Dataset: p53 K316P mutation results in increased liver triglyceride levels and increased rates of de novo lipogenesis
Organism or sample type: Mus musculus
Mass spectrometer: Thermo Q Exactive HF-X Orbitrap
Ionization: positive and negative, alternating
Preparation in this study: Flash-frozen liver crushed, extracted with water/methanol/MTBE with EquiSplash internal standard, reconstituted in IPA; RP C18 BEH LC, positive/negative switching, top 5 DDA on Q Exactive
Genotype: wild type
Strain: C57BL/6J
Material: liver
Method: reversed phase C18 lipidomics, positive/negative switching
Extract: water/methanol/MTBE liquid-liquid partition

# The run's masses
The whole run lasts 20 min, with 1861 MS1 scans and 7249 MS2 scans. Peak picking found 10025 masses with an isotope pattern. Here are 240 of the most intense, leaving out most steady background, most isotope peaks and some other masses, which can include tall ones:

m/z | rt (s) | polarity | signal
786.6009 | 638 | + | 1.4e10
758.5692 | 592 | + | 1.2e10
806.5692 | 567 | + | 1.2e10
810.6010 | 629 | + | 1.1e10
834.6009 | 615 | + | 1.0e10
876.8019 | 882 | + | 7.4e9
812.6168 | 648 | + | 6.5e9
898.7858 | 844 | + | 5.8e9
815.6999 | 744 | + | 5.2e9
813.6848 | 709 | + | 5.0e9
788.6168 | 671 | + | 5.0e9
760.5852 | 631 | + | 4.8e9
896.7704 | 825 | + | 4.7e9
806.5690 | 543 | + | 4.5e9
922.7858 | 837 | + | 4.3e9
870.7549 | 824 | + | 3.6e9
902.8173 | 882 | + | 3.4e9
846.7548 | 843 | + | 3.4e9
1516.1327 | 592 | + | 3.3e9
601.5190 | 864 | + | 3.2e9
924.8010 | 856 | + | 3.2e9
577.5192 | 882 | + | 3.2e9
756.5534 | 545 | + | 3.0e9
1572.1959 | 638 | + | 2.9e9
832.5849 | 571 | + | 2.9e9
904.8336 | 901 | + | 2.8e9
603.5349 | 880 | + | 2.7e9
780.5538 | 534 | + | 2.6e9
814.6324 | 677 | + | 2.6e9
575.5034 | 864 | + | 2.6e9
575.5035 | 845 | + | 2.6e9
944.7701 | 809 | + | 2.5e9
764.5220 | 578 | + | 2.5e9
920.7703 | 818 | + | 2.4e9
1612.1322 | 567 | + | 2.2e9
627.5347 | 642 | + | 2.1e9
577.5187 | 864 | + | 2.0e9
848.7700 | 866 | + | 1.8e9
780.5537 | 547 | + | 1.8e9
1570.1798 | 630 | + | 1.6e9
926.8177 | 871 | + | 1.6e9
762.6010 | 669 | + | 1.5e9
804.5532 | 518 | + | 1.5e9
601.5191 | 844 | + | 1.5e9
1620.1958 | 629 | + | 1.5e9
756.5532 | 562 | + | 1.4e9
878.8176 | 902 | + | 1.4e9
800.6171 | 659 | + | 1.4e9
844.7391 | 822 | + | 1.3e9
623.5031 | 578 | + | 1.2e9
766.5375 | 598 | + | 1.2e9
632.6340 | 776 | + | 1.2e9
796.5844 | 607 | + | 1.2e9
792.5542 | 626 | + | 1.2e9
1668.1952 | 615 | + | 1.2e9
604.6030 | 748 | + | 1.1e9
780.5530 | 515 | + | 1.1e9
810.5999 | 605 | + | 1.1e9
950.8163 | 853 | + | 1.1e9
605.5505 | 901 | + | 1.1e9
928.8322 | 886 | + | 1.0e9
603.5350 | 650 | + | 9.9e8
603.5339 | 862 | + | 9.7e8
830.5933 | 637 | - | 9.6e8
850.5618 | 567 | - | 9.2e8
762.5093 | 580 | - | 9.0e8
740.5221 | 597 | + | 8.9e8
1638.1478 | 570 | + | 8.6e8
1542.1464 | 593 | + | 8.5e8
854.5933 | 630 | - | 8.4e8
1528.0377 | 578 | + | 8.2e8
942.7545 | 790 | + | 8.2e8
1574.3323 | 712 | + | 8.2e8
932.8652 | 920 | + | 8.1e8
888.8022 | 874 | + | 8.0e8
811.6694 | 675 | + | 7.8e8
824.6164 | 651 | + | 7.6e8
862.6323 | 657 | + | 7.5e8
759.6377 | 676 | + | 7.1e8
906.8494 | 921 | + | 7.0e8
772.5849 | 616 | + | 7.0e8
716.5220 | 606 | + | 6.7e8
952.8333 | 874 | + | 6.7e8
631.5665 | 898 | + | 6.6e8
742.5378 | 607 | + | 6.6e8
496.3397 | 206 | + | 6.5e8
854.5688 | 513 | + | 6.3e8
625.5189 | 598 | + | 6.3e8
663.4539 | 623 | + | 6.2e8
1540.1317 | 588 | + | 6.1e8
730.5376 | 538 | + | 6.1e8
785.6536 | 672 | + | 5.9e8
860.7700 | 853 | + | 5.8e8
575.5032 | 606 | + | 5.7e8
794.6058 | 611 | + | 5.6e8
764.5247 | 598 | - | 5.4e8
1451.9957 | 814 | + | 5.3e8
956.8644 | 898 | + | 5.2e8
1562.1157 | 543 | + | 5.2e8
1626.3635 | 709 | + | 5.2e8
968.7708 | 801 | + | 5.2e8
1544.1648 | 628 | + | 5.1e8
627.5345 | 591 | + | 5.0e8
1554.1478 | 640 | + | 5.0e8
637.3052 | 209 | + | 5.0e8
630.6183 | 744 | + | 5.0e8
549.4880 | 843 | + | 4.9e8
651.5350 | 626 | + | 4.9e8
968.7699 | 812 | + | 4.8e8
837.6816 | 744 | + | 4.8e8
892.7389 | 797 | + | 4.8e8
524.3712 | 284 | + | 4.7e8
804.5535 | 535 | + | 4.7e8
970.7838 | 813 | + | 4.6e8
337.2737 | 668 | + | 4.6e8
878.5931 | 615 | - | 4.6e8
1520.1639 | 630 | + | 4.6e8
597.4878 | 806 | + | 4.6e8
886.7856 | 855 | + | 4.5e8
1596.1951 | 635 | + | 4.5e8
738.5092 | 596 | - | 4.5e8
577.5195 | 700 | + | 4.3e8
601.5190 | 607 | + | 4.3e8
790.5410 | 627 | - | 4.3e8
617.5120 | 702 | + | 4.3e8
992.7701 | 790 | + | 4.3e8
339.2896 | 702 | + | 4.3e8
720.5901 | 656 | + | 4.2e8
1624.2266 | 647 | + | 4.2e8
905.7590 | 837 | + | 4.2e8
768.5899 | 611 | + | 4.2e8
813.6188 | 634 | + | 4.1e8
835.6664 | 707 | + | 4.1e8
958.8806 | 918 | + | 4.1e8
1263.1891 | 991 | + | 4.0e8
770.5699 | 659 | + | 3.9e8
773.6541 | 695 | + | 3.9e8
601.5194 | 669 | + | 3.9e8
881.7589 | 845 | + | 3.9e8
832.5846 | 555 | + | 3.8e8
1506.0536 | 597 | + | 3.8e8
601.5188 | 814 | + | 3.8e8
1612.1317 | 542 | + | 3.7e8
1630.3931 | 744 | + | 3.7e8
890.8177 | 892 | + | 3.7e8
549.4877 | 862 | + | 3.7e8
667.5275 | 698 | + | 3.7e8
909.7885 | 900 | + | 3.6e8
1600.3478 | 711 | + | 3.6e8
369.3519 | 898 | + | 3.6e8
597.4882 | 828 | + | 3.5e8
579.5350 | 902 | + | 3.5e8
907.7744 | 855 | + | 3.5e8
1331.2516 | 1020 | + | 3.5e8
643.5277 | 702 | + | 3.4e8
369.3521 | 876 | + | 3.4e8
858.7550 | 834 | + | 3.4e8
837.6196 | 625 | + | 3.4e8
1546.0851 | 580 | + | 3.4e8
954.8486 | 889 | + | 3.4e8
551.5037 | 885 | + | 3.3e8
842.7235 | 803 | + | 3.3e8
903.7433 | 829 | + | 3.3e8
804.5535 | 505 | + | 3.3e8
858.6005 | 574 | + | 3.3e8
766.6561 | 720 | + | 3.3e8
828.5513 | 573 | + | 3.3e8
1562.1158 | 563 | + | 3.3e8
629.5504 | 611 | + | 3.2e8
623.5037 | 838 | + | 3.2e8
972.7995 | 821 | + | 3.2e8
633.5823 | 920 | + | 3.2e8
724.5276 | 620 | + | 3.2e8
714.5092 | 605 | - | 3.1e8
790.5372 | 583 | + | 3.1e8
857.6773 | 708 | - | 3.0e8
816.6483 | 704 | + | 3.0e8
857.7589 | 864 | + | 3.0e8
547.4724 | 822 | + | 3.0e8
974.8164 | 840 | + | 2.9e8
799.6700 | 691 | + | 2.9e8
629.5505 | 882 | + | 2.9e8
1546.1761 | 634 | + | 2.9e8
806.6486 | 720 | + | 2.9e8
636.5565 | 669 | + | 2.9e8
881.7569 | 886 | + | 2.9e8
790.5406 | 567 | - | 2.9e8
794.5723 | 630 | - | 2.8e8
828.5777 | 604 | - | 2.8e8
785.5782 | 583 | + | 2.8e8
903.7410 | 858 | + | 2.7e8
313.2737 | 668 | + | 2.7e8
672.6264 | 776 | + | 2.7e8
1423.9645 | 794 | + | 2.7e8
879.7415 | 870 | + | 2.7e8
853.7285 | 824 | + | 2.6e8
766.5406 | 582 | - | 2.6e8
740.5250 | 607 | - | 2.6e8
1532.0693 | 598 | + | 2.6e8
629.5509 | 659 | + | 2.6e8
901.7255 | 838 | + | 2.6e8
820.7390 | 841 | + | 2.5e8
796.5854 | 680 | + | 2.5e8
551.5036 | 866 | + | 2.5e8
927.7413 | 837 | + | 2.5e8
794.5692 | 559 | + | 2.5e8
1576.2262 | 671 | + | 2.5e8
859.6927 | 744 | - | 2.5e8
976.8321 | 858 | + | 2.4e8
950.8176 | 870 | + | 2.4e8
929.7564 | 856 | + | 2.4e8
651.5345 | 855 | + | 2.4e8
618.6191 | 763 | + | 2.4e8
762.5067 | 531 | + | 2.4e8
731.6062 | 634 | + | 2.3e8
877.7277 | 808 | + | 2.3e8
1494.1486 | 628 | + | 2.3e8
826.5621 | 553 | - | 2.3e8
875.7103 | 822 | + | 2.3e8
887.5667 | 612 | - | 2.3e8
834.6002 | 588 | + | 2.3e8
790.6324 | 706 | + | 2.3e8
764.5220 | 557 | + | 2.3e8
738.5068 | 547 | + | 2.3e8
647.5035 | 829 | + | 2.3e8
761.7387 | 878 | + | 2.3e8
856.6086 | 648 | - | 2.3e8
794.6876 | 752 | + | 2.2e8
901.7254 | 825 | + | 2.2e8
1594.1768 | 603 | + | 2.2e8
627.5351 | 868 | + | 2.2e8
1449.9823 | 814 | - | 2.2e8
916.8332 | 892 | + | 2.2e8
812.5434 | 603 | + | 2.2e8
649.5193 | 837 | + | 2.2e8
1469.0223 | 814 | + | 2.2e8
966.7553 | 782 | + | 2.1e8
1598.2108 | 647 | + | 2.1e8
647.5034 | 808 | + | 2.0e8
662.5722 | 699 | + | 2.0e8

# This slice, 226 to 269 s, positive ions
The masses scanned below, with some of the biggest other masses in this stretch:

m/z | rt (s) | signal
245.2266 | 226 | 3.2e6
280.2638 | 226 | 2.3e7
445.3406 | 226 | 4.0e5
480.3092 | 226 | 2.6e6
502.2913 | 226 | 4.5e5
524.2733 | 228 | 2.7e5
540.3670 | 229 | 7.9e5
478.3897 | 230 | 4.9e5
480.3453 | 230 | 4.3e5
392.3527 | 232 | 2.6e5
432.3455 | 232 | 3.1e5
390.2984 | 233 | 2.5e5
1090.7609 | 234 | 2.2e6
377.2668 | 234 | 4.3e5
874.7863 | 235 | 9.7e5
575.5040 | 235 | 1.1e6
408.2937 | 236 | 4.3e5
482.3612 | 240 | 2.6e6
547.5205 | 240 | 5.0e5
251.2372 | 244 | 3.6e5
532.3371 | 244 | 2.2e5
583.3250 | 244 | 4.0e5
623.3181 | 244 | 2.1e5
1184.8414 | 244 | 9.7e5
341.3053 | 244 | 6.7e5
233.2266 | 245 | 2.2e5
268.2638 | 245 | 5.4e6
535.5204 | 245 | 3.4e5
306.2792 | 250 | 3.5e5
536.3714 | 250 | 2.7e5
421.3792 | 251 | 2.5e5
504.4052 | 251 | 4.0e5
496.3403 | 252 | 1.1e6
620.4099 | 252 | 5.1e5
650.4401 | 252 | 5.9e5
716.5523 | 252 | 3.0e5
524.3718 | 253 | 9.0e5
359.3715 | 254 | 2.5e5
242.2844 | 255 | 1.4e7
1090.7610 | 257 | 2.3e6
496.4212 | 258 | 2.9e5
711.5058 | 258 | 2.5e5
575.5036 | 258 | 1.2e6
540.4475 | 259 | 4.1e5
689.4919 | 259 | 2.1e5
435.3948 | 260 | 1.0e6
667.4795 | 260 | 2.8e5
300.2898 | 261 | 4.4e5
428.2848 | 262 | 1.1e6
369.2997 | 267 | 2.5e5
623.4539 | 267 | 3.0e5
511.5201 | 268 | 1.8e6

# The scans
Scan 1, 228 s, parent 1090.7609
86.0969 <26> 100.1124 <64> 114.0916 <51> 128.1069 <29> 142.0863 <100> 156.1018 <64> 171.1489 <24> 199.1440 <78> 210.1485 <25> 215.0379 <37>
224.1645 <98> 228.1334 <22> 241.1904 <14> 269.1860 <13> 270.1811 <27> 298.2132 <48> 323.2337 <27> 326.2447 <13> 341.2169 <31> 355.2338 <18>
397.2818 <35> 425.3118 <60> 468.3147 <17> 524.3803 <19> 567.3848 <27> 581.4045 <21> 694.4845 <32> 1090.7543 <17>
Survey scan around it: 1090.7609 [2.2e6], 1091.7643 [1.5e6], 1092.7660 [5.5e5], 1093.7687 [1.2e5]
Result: Likely formula C55H99N11O11 ([M+H]+, ion C55H100N11O11+).
Peak assignments: m/z 1090.7543 C55H100N11O11+ precursor; m/z 326.2447 C17H32N3O3+; m/z 323.2337 C18H31N2O3+; m/z 298.2132 C15H28N3O3+; m/z 269.1860 C14H25N2O3+; m/z 228.1334 C8H16N6O2+•; m/z 224.1645 C13H22NO2+; m/z 210.1485 C10H18N4O+•; m/z 199.1440 C10H19N2O2+; m/z 171.1489 C9H19N2O+; m/z 156.1018 C8H14NO2+; m/z 142.0863 C7H12NO2+; m/z 128.1069 C7H14NO+; m/z 114.0916 C6H12NO+; m/z 100.1124 C6H14N+; m/z 86.0969 C5H12N+
Ranked candidates for C55H99N11O11 [M+H]+: CCC1NC(=O)CN(C)C(=O)C(C(C)C)N(C)C(=O)C(CC(C)C)N(C)C(=O)C(CC(C)C)N(C)C(=O)C(C)NC(=O)C(C)NC(=O)C(CC(C)C)N(C)C(=O)C(C(C)C)NC(=O)C(CC(C)C)N(C)C(=O)CN(C)C1=O, p=0.17; none of these, p=0.83

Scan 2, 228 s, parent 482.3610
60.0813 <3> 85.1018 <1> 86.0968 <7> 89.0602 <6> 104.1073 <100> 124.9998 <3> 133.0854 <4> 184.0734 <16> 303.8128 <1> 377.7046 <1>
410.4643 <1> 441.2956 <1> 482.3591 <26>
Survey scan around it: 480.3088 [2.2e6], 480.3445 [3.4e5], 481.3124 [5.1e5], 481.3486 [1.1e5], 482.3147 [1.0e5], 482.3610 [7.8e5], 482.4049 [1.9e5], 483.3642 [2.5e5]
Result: [M+H]+ of LPC O-16:0, C24H52NO6P; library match, given at the level the spectrum supports. Could also be PC O-16:0.
Peak assignments: m/z 482.3591 C24H53NO6P+ precursor; m/z 184.0734 C5H15NO4P+; m/z 124.9998 C2H6O4P+; m/z 104.1073 C5H14NO+; m/z 86.0968 C5H12N+; m/z 85.1018 C6H13+; m/z 60.0813 C3H10N+

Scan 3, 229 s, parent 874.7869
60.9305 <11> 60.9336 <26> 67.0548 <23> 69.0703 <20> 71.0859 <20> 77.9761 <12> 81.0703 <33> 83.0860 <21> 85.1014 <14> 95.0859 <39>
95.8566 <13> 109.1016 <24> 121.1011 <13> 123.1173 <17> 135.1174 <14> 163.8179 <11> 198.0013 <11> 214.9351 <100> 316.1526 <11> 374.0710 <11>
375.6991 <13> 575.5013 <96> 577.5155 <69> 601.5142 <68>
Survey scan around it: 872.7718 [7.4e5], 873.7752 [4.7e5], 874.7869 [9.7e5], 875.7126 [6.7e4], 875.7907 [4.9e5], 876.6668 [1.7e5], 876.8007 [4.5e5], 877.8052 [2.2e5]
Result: Composition C55H104NO6+; not identified further.

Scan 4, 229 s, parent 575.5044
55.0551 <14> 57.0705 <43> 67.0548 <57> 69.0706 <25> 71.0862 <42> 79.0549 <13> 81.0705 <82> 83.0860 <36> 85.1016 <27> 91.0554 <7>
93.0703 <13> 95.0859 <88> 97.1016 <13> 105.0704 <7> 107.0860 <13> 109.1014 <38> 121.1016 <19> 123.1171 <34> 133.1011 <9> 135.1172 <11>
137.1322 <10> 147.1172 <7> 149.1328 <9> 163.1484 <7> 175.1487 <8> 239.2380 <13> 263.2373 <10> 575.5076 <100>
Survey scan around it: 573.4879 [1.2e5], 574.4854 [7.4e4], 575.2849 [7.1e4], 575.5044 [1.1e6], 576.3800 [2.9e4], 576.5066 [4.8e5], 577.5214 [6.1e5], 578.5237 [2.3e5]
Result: Composition C37H67O4+; not identified further.
Peak assignments: m/z 575.5076 C37H67O4+ precursor; m/z 263.2373 C18H31O+; m/z 239.2380 C16H31O+; m/z 175.1487 C13H19+; m/z 163.1484 C12H19+; m/z 149.1328 C11H17+; m/z 147.1172 C11H15+; m/z 137.1322 C10H17+; m/z 135.1172 C10H15+; m/z 133.1011 C10H13+; m/z 123.1171 C9H15+; m/z 121.1016 C9H13+; m/z 109.1014 C8H13+; m/z 107.0860 C8H11+; m/z 105.0704 C8H9+; m/z 97.1016 C7H13+; m/z 95.0859 C7H11+; m/z 93.0703 C7H9+; m/z 91.0554 C7H7+; m/z 85.1016 C6H13+; m/z 83.0860 C6H11+; m/z 81.0705 C6H9+; m/z 79.0549 C6H7+; m/z 71.0862 C5H11+; m/z 69.0706 C5H9+; m/z 67.0548 C5H7+; m/z 57.0705 C4H9+; m/z 55.0551 C4H7+

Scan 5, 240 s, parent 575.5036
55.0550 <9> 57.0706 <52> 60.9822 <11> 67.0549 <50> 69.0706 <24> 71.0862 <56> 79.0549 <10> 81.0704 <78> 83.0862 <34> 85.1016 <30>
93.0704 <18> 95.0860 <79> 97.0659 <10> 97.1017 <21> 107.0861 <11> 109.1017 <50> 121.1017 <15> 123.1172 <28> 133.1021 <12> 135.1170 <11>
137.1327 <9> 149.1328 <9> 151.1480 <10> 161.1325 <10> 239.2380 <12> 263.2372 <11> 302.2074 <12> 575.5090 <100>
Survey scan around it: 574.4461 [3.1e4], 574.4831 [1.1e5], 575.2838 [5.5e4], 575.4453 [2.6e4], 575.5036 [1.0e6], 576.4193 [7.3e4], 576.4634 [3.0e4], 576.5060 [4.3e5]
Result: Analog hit: DG 34:1 | [M+H-H2O]+ | delta -2.0157 | -H2. (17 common, 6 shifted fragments) That gives C37H67O4+. Treat the relationship as a lead only.
Peak assignments: m/z 575.5090 C37H67O4+ precursor; m/z 263.2372 C18H31O+; m/z 239.2380 C16H31O+; m/z 161.1325 C12H17+; m/z 151.1480 C11H19+; m/z 149.1328 C11H17+; m/z 137.1327 C10H17+; m/z 135.1170 C10H15+; m/z 133.1021 C10H13+; m/z 123.1172 C9H15+; m/z 121.1017 C9H13+; m/z 109.1017 C8H13+; m/z 107.0861 C8H11+; m/z 97.1017 C7H13+; m/z 97.0659 C6H9O+; m/z 95.0860 C7H11+; m/z 93.0704 C7H9+; m/z 85.1016 C6H13+; m/z 83.0862 C6H11+; m/z 81.0704 C6H9+; m/z 79.0549 C6H7+; m/z 71.0862 C5H11+; m/z 69.0706 C5H9+; m/z 67.0549 C5H7+; m/z 57.0706 C4H9+; m/z 55.0550 C4H7+

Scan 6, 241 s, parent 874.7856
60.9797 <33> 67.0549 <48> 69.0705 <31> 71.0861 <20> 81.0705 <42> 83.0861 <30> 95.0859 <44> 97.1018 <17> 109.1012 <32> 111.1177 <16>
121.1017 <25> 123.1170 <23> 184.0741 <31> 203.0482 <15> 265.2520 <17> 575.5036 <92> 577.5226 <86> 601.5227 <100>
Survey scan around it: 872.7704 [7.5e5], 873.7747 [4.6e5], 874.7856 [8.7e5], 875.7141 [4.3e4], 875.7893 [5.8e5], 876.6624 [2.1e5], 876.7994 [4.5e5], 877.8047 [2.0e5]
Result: Level 3: TG 52:3 | C55H100O6 | [M+NH4]+.
Peak assignments: m/z 601.5227 C39H69O4+; m/z 577.5226 C37H69O4+; m/z 575.5036 C37H67O4+; m/z 123.1170 C9H15+; m/z 121.1017 C9H13+; m/z 111.1177 C8H15+; m/z 109.1012 C8H13+; m/z 97.1018 C7H13+; m/z 95.0859 C7H11+; m/z 83.0861 C6H11+; m/z 81.0705 C6H9+; m/z 71.0861 C5H11+; m/z 69.0705 C5H9+; m/z 67.0549 C5H7+

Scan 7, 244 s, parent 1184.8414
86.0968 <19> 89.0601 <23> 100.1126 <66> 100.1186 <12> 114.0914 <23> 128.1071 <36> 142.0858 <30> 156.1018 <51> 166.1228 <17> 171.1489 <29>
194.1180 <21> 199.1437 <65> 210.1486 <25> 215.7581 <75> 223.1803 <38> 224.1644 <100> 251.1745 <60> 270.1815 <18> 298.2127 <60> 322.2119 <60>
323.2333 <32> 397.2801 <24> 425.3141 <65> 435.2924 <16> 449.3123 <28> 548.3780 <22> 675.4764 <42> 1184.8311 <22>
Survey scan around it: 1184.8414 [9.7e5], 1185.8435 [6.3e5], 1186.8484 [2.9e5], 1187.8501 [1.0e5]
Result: Composition C62H110N11O11+; not identified further.
Peak assignments: m/z 1184.8311 C62H110N11O11+ precursor; m/z 323.2333 C18H31N2O3+; m/z 322.2119 C13H24N9O+; m/z 298.2127 C15H28N3O3+; m/z 270.1815 C13H24N3O3+; m/z 251.1745 C10H19N8+; m/z 224.1644 C13H22NO2+; m/z 194.1180 C11H16NO2+; m/z 171.1489 C9H19N2O+; m/z 166.1228 C10H16NO+; m/z 156.1018 C8H14NO2+; m/z 142.0858 C7H12NO2+; m/z 128.1071 C7H14NO+; m/z 114.0914 C6H12NO+; m/z 100.1126 C6H14N+; m/z 86.0968 C5H12N+

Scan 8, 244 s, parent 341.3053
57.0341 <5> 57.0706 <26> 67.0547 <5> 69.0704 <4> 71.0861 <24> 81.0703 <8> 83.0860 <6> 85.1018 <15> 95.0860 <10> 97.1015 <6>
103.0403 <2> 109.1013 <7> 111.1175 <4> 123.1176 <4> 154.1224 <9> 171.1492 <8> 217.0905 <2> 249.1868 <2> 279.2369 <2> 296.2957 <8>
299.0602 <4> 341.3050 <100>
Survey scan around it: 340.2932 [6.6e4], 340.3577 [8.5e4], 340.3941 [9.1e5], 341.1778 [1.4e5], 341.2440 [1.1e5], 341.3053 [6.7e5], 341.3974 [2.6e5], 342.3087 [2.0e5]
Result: Probably MG 18:0, C21H42O4, as [M+H-H2O]+.
Peak assignments: m/z 341.3050 C21H41O3+ precursor; m/z 123.1176 C9H15+; m/z 111.1175 C8H15+; m/z 109.1013 C8H13+; m/z 97.1015 C7H13+; m/z 95.0860 C7H11+; m/z 85.1018 C6H13+; m/z 83.0860 C6H11+; m/z 81.0703 C6H9+; m/z 71.0861 C5H11+; m/z 69.0704 C5H9+; m/z 67.0547 C5H7+; m/z 57.0706 C4H9+; m/z 57.0341 C3H5O+

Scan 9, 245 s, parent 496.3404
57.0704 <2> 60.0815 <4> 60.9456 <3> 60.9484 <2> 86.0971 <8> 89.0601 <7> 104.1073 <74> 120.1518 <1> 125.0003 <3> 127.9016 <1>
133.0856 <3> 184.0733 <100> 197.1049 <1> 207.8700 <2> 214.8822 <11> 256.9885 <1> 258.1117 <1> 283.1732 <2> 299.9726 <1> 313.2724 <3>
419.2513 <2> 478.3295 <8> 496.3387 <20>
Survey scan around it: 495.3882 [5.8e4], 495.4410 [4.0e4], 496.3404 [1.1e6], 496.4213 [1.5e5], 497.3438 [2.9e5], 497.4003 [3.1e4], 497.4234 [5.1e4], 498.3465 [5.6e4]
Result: LPC 16:0, C24H50NO7P, [M+H]+; lysophosphatidylcholine by its class-specific fragments.
Peak assignments: m/z 496.3387 C24H51NO7P+ precursor; m/z 478.3295 C24H49NO6P+ (H2O lost); m/z 184.0733 C5H15NO4P+; m/z 104.1073 C5H14NO+; m/z 86.0971 C5H12N+

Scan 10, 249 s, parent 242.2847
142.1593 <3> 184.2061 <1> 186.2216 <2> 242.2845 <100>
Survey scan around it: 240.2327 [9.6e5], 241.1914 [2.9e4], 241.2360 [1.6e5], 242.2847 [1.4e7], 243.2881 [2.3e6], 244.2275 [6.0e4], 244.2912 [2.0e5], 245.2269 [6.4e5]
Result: [M]+ of C16H36N; probably Tetrabutylammonium, CCCC[N+](CCCC)(CCCC)CCCC or a near isomer. Likely class: Organonitrogen compounds.
Peak assignments: m/z 242.2845 C16H36N+ precursor; m/z 186.2216 C12H28N+ (C4H8 lost); m/z 184.2061 C12H26N+ (C4H10 lost); m/z 142.1593 C9H20N+
Ranked candidates for C16H36N [M]+: Tetrabutylammonium, CCCC[N+](CCCC)(CCCC)CCCC, p=0.48; none of these, p=0.52

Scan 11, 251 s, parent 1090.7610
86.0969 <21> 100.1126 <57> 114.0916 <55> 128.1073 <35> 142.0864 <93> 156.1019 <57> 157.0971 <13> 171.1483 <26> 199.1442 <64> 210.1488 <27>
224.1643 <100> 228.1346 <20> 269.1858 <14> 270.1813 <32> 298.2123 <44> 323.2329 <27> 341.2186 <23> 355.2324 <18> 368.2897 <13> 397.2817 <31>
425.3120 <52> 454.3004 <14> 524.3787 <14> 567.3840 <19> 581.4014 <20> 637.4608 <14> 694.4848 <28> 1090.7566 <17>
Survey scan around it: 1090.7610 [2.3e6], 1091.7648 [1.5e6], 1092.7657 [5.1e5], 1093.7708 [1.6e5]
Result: Likely formula C55H99N11O11 ([M+H]+, ion C55H100N11O11+).
Peak assignments: m/z 1090.7566 C55H100N11O11+ precursor; m/z 454.3004 C17H40N7O7+; m/z 368.2897 C16H34N9O+; m/z 270.1813 C13H24N3O3+; m/z 228.1346 C10H18N3O3+; m/z 210.1488 C12H20NO2+; m/z 199.1442 C10H19N2O2+; m/z 157.0971 C7H13N2O2+; m/z 156.1019 C8H14NO2+; m/z 142.0864 C7H12NO2+; m/z 128.1073 C7H14NO+; m/z 114.0916 C6H12NO+; m/z 100.1126 C6H14N+; m/z 86.0969 C5H12N+
Ranked candidates for C55H99N11O11 [M+H]+: CCC1NC(=O)CN(C)C(=O)C(C(C)C)N(C)C(=O)C(CC(C)C)N(C)C(=O)C(CC(C)C)N(C)C(=O)C(C)NC(=O)C(C)NC(=O)C(CC(C)C)N(C)C(=O)C(C(C)C)NC(=O)C(CC(C)C)N(C)C(=O)CN(C)C1=O, p=0.17; none of these, p=0.83

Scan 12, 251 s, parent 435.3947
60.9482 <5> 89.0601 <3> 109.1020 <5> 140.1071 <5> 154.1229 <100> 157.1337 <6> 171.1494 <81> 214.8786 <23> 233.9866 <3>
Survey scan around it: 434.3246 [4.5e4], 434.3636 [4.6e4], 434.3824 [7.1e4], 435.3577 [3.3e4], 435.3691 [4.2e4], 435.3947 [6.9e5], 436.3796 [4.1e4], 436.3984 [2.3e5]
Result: Composition C27H51N2O2+; not identified further.
Peak assignments: m/z 171.1494 C9H19N2O+; m/z 157.1337 C8H17N2O+; m/z 154.1229 C9H16NO+; m/z 140.1071 C8H14NO+; m/z 109.1020 C8H13+

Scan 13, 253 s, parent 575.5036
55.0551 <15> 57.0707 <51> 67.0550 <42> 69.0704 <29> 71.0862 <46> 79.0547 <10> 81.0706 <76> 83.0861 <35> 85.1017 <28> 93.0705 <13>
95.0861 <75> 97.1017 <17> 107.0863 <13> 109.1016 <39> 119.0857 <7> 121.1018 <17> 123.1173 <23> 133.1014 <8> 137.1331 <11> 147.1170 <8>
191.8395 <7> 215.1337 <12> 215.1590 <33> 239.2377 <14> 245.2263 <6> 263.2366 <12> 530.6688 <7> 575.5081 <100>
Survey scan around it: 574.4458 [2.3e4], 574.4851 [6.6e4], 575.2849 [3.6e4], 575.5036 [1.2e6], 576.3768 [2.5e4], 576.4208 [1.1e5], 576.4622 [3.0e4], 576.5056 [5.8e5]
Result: Likely formula C37H68O5 ([M+H-H2O]+, ion C37H67O4+).
Peak assignments: m/z 575.5081 C37H67O4+ precursor; m/z 245.2263 C18H29+; m/z 239.2377 C16H31O+; m/z 147.1170 C11H15+; m/z 137.1331 C10H17+; m/z 133.1014 C10H13+; m/z 123.1173 C9H15+; m/z 121.1018 C9H13+; m/z 119.0857 C9H11+; m/z 109.1016 C8H13+; m/z 107.0863 C8H11+; m/z 97.1017 C7H13+; m/z 95.0861 C7H11+; m/z 93.0705 C7H9+; m/z 85.1017 C6H13+; m/z 83.0861 C6H11+; m/z 81.0706 C6H9+; m/z 79.0547 C6H7+; m/z 71.0862 C5H11+; m/z 69.0704 C5H9+; m/z 67.0550 C5H7+; m/z 57.0707 C4H9+; m/z 55.0551 C4H7+

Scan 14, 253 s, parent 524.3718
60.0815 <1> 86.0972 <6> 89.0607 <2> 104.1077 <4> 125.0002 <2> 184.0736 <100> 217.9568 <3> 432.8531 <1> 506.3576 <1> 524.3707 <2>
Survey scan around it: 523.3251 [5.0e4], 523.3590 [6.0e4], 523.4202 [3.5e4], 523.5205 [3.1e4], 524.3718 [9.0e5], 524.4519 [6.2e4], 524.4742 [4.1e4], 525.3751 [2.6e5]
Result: [M+H]+ of LPC 18:0, C26H54NO7P (rule-based lipid annotation).
Peak assignments: m/z 524.3707 C26H55NO7P+ precursor; m/z 184.0736 C5H15NO4P+; m/z 86.0972 C5H12N+

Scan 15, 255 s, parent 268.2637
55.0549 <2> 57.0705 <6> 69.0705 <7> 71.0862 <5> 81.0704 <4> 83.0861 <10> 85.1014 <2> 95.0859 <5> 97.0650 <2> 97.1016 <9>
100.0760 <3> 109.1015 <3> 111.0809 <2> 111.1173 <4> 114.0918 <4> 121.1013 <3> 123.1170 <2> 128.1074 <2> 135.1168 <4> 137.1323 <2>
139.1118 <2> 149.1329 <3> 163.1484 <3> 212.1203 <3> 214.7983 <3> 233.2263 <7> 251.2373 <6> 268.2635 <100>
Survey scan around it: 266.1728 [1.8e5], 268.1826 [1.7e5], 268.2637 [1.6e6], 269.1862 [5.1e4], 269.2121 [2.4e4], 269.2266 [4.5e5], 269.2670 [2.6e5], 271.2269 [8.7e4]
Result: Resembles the [M+H]+ spectrum of FA 18:1 amide (m/z 282.2791); the precursor differs by -CH2. 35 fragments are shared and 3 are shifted. That gives C17H33NO ([M+H]+). Suggests one CH2 fewer (demethylated form or lower homolog).
Peak assignments: m/z 268.2635 C17H34NO+ precursor; m/z 251.2373 C17H31O+ (NH3 lost); m/z 233.2263 C17H29+ (H2O + NH3 lost); m/z 139.1118 C9H15O+; m/z 137.1323 C10H17+; m/z 135.1168 C10H15+; m/z 128.1074 C7H14NO+; m/z 123.1170 C9H15+; m/z 121.1013 C9H13+; m/z 114.0918 C6H12NO+; m/z 111.1173 C8H15+; m/z 111.0809 C7H11O+; m/z 109.1015 C8H13+; m/z 100.0760 C5H10NO+; m/z 97.1016 C7H13+; m/z 97.0650 C6H9O+; m/z 95.0859 C7H11+; m/z 85.1014 C6H13+; m/z 83.0861 C6H11+; m/z 81.0704 C6H9+; m/z 71.0862 C5H11+; m/z 69.0705 C5H9+; m/z 57.0705 C4H9+; m/z 55.0549 C4H7+

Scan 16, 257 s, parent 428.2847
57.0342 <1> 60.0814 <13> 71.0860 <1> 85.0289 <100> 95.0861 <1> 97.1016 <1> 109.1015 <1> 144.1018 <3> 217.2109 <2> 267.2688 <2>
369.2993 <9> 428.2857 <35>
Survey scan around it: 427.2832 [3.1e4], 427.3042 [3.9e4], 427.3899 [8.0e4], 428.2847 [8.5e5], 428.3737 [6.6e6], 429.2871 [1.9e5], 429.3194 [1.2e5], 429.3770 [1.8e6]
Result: Ranked ion formulas (unconfirmed): C19H42NO9+ 0.55. Small ions: 85.0289 C4H5O2+, 60.0814 C3H10N+. The spectrum may be mixed.

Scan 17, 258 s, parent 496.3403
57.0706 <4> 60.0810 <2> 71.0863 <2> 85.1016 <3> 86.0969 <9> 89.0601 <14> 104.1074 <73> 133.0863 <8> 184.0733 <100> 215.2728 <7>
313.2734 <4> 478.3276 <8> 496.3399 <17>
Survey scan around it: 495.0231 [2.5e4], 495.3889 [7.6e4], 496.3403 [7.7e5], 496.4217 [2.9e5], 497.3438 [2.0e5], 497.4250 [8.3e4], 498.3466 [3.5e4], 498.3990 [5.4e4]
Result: lysophosphatidylcholine; LPC 16:0; C24H50NO7P; [M+H]+. The spectrum gives chain length, not branching or attachment site.
Peak assignments: m/z 496.3399 C24H51NO7P+ precursor; m/z 313.2734 C19H37O3+; m/z 184.0733 C5H15NO4P+; m/z 104.1074 C5H14NO+; m/z 86.0969 C5H12N+

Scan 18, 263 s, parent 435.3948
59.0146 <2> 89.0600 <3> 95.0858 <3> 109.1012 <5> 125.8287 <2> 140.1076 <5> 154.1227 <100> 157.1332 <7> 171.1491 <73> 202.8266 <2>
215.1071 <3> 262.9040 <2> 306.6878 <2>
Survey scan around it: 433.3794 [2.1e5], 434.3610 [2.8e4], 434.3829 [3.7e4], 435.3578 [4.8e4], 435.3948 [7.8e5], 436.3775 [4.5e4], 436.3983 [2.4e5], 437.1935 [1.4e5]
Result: Composition C27H51N2O2+; not identified further.
Peak assignments: m/z 171.1491 C9H19N2O+; m/z 157.1332 C8H17N2O+; m/z 154.1227 C9H16NO+; m/z 140.1076 C8H14NO+; m/z 109.1012 C8H13+

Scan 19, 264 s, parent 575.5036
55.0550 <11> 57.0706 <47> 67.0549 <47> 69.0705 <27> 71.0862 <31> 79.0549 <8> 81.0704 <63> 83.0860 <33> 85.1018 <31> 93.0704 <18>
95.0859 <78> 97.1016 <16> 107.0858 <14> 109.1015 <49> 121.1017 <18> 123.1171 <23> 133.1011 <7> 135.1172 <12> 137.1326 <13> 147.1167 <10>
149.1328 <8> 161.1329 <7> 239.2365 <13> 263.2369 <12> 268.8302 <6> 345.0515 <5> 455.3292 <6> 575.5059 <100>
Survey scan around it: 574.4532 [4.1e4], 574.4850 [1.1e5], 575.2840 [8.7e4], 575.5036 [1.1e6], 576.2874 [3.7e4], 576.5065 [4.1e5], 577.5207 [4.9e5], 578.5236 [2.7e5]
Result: Likely formula C37H68O5 ([M+H-H2O]+, ion C37H67O4+).
Peak assignments: m/z 575.5059 C37H67O4+ precursor; m/z 263.2369 C18H31O+; m/z 161.1329 C12H17+; m/z 149.1328 C11H17+; m/z 147.1167 C11H15+; m/z 137.1326 C10H17+; m/z 135.1172 C10H15+; m/z 133.1011 C10H13+; m/z 123.1171 C9H15+; m/z 121.1017 C9H13+; m/z 109.1015 C8H13+; m/z 107.0858 C8H11+; m/z 97.1016 C7H13+; m/z 95.0859 C7H11+; m/z 93.0704 C7H9+; m/z 85.1018 C6H13+; m/z 83.0860 C6H11+; m/z 81.0704 C6H9+; m/z 79.0549 C6H7+; m/z 71.0862 C5H11+; m/z 69.0705 C5H9+; m/z 67.0549 C5H7+; m/z 57.0706 C4H9+; m/z 55.0550 C4H7+

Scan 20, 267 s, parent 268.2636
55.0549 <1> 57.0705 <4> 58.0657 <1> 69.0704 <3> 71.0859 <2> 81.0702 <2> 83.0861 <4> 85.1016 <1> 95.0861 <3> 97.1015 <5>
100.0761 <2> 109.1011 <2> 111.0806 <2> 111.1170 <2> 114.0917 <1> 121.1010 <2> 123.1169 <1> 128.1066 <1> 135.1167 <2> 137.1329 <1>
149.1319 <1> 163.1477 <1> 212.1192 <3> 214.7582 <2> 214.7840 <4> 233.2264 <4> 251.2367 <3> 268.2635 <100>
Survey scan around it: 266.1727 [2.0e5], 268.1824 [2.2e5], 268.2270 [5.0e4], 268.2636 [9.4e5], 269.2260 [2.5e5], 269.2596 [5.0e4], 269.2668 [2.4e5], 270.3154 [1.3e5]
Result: Composition C17H34NO+; not identified further.
Peak assignments: m/z 268.2635 C17H34NO+ precursor; m/z 251.2367 C17H31O+ (NH3 lost); m/z 233.2264 C17H29+ (H2O + NH3 lost); m/z 137.1329 C10H17+; m/z 135.1167 C10H15+; m/z 128.1066 C7H14NO+; m/z 123.1169 C9H15+; m/z 121.1010 C9H13+; m/z 114.0917 C6H12NO+; m/z 111.1170 C8H15+; m/z 111.0806 C7H11O+; m/z 109.1011 C8H13+; m/z 100.0761 C5H10NO+; m/z 97.1015 C7H13+; m/z 95.0861 C7H11+; m/z 85.1016 C6H13+; m/z 83.0861 C6H11+; m/z 81.0702 C6H9+; m/z 71.0859 C5H11+; m/z 69.0704 C5H9+; m/z 58.0657 C3H8N+; m/z 57.0705 C4H9+; m/z 55.0549 C4H7+

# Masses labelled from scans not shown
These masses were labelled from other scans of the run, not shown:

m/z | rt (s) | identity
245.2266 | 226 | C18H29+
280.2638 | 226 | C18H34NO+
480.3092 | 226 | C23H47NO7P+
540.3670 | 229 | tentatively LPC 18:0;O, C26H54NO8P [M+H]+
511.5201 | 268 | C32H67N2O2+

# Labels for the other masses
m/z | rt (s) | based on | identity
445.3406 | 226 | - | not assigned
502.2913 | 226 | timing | probably [M+Na]+ of the molecule that gives 480.3092 (C23H46NO7P)
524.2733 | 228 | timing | probably [M+2Na-H]+ of the molecule that gives 480.3092 (C23H46NO7P)
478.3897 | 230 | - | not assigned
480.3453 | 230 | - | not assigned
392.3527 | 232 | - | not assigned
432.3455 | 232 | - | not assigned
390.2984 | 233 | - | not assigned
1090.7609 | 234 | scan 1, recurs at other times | probably C55H99N11O11 [M+H]+ (perhaps background, or a peak's tail)
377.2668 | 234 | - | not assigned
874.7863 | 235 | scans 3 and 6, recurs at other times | TG 52:3, C55H100O6 [M+NH4]+ (perhaps background, or a peak's tail)
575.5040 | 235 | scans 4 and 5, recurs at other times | C37H67O4+ (perhaps background, or a peak's tail)
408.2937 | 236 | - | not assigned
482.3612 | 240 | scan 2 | putatively LPC O-16:0 or an isomer, C24H52NO6P [M+H]+
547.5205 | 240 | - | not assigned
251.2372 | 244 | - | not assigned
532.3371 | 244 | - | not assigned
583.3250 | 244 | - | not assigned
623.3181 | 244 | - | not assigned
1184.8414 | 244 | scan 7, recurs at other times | C62H110N11O11+ (perhaps background, or a peak's tail)
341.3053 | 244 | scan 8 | likely MG 18:0, C21H42O4 [M+H-H2O]+
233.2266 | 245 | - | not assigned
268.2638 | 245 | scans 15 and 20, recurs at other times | probably C17H33NO [M+H]+ (perhaps background, or a peak's tail)
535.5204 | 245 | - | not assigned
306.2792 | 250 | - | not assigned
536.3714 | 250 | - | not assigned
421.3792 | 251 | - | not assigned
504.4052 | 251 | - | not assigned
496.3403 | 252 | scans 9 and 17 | LPC 16:0, C24H50NO7P [M+H]+
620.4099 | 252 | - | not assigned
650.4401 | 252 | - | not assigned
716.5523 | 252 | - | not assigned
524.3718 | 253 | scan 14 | LPC 18:0, C26H54NO7P [M+H]+
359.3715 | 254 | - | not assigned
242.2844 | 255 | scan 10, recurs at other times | likely Tetrabutylammonium or an isomer, C16H36N [M]+, usually a lab contaminant (perhaps background, or a peak's tail)
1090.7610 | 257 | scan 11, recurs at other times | probably C55H99N11O11 [M+H]+ (perhaps background, or a peak's tail)
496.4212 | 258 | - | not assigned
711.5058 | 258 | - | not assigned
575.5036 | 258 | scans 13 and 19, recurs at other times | probably C37H68O5 [M+H-H2O]+ (perhaps background, or a peak's tail)
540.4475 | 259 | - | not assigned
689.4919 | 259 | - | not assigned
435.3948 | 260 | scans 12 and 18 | C27H51N2O2+
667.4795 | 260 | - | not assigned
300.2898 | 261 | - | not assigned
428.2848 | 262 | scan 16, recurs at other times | not assigned (perhaps background, or a peak's tail)
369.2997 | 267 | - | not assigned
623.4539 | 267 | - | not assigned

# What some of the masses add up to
- At 226 s, 3 masses probably come from one molecule, C23H46NO7P: 480.3092 [M+H]+, 502.2913 [M+Na]+ and 524.2733 [M+2Na-H]+.